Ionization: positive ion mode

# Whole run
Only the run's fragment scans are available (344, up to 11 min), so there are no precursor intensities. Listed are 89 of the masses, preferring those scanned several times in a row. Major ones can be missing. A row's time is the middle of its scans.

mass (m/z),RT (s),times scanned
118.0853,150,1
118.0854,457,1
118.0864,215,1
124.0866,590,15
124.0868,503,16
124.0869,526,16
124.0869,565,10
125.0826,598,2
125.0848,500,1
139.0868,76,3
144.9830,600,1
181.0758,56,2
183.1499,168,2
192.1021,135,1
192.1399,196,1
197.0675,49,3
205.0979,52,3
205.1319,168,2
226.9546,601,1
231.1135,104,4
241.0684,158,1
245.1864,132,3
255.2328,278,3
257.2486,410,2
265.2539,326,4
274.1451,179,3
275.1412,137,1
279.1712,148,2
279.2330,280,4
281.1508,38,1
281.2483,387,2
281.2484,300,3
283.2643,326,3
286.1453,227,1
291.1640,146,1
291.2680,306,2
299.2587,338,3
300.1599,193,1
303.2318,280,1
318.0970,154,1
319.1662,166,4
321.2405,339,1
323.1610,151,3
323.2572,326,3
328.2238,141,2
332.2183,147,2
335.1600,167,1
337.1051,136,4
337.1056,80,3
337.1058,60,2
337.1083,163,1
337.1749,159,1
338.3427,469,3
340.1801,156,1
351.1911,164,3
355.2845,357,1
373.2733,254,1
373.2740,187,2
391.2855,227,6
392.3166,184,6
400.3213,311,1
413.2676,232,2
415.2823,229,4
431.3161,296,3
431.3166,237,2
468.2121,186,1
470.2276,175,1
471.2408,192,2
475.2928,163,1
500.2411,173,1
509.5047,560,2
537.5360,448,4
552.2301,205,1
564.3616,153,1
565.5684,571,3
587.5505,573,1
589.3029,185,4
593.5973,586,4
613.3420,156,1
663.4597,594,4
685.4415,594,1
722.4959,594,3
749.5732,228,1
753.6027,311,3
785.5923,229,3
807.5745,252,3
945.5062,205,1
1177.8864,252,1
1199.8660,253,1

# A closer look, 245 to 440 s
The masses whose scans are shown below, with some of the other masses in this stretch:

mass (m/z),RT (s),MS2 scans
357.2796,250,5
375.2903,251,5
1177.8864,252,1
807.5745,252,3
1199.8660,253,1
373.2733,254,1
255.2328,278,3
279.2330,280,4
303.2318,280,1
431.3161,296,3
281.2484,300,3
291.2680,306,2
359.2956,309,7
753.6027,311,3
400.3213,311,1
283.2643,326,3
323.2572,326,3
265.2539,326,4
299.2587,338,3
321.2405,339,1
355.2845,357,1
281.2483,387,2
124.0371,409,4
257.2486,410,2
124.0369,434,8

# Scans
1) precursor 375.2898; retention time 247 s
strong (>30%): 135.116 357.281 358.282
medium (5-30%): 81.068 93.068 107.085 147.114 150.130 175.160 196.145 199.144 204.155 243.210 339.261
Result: Ion formula C24H39O3+; adduct and structure open. Much of the strong signal is not assigned to this ion.

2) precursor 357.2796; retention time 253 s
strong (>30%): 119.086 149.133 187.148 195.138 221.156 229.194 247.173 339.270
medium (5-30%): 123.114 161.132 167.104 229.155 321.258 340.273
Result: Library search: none. Formula: undetermined. Losses from the precursor: 2 H2O to 321.258. By mass alone: 161.132 C12H17+, 149.133 C11H17+, 119.086 C9H11+.

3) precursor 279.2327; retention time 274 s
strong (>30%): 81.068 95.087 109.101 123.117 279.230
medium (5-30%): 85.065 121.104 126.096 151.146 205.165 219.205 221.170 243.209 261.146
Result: Ion formula C18H31O2+; adduct and structure open.

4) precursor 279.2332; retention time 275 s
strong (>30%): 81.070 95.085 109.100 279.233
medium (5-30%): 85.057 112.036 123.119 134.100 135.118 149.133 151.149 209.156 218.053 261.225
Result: Ion formula C18H31O2+; adduct and structure open.

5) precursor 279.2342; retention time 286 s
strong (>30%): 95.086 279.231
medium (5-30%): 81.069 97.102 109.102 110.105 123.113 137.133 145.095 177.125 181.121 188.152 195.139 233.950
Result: Tentative composition C18H31O2+. This scan alone may not settle the call.
Annotated peaks:
m/z 279.231 C18H31O2+ precursor
m/z 195.139 C12H19O2+ (loss of C6H12)
m/z 181.121 C11H17O2+ (loss of C7H14)
m/z 137.133 C10H17+
m/z 109.102 C8H13+
m/z 97.102 C7H13+
m/z 95.086 C7H11+
m/z 81.069 C6H9+

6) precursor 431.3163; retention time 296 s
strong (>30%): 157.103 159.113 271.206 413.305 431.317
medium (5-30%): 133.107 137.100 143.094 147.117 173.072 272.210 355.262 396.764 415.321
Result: Ion formula C27H43O4+; adduct and structure open.

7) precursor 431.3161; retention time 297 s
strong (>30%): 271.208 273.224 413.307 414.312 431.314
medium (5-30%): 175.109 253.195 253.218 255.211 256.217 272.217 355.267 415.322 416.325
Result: Ion formula C27H43O4+; adduct and structure open.

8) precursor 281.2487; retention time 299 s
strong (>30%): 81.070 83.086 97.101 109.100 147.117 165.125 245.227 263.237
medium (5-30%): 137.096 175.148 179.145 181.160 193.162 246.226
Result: C18H33O2+; most likely C18H32O2 as [M+H]+. No structure assigned.
Annotated peaks:
m/z 263.237 C18H31O+ (loss of H2O)
m/z 245.227 C18H29+ (loss of 2 H2O)
m/z 181.160 C12H21O+
m/z 147.117 C11H15+
m/z 137.096 C9H13O+
m/z 97.101 C7H13+
m/z 83.086 C6H11+
m/z 81.070 C6H9+

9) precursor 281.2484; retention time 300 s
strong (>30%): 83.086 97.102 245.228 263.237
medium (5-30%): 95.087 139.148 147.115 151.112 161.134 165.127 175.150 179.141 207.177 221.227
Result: Ion formula C18H33O2+; adduct and structure open. This scan alone may not settle the call.

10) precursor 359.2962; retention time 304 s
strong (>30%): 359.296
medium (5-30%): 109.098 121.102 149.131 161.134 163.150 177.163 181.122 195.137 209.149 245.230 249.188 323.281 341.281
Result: Tentative composition C24H39O2+.

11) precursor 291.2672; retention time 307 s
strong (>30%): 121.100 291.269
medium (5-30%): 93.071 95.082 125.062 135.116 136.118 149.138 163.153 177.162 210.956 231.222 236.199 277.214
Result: Tentative composition C20H35O+.

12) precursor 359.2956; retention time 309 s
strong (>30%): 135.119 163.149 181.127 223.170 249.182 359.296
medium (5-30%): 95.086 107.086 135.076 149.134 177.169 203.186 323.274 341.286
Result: Ion formula C24H39O2+; adduct and structure open. Much of the strong signal is not assigned to this ion.

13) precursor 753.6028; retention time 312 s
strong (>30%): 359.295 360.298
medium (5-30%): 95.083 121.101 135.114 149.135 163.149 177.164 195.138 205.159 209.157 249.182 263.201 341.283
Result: Ion formula C48H81O6+; adduct and structure open. This scan alone may not settle the call.
Annotated peaks:
m/z 359.295 C24H39O2+
m/z 341.283 C24H37O+
m/z 263.201 C17H27O2+
m/z 205.159 C14H21O+
m/z 195.138 C12H19O2+
m/z 177.164 C13H21+
m/z 163.149 C12H19+
m/z 121.101 C9H13+

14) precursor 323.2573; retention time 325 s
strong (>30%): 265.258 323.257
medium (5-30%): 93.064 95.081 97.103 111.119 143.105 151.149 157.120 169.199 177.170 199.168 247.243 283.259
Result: Ion formula C20H35O3+; adduct and structure open.

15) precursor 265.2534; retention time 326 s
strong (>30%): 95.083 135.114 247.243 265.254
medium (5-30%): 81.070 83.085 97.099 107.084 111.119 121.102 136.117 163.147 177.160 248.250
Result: Ion formula C18H33O+; adduct and structure open. This scan alone may not settle the call.

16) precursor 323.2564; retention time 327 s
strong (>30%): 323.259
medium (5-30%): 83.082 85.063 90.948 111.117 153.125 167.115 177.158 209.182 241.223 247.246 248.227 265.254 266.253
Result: Tentative composition C20H35O3+. This scan alone may not settle the call.

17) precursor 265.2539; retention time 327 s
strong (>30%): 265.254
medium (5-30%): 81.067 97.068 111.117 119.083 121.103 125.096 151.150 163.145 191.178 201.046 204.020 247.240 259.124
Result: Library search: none. Formula: undetermined. By mass alone: 111.117 C8H15+.

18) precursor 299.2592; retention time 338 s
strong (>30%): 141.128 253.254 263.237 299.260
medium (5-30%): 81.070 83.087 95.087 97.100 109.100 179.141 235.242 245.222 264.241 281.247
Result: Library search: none. Formula: undetermined. Losses from the precursor: H2O to 281.247, 2 H2O to 263.237, CH2O2 to 253.254, CH2O2 + H2O to 235.242. By mass alone: 97.100 C7H13+, 81.070 C6H9+.

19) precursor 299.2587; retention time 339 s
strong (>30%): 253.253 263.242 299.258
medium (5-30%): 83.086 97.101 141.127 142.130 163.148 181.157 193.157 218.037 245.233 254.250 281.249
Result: Ion formula C18H35O3+; adduct and structure open.

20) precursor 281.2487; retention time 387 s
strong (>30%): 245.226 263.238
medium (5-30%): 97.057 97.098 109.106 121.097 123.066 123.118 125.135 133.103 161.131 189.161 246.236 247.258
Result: Ion formula C18H33O2+; adduct and structure open. Much of the strong signal is not assigned to this ion.

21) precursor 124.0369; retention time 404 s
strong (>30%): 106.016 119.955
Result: Tentative composition C4H7NNaO2+. This scan alone may not settle the call.

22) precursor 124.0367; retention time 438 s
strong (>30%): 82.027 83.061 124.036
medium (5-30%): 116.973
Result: Tentative composition C4H7NNaO2+. This scan alone may not settle the call.

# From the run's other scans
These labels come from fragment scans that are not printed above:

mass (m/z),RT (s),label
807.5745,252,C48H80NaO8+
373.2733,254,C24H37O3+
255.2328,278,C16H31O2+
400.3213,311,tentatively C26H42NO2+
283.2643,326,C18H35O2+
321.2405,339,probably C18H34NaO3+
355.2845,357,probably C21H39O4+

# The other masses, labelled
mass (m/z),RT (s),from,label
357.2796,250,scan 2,unassigned
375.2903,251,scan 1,probably C24H39O3+ (the spectrum may be mixed)
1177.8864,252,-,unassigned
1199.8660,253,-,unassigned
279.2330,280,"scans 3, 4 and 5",probably C18H31O2+
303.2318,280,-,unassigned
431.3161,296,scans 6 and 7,probably C27H43O4+
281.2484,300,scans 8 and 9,probably C18H32O2 [M+H]+
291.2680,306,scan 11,tentatively C20H35O+
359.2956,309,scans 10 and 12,tentatively C24H39O2+
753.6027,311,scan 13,probably C48H81O6+
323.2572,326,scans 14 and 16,probably C20H35O3+
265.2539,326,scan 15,probably C18H33O+
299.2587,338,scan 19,probably C18H35O3+
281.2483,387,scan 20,probably C18H33O2+ (the spectrum may be mixed)
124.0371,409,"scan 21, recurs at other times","tentatively C4H7NNaO2+ (perhaps background, or a peak's tail)"
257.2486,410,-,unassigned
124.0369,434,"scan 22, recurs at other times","tentatively C4H7NNaO2+ (perhaps background, or a peak's tail)"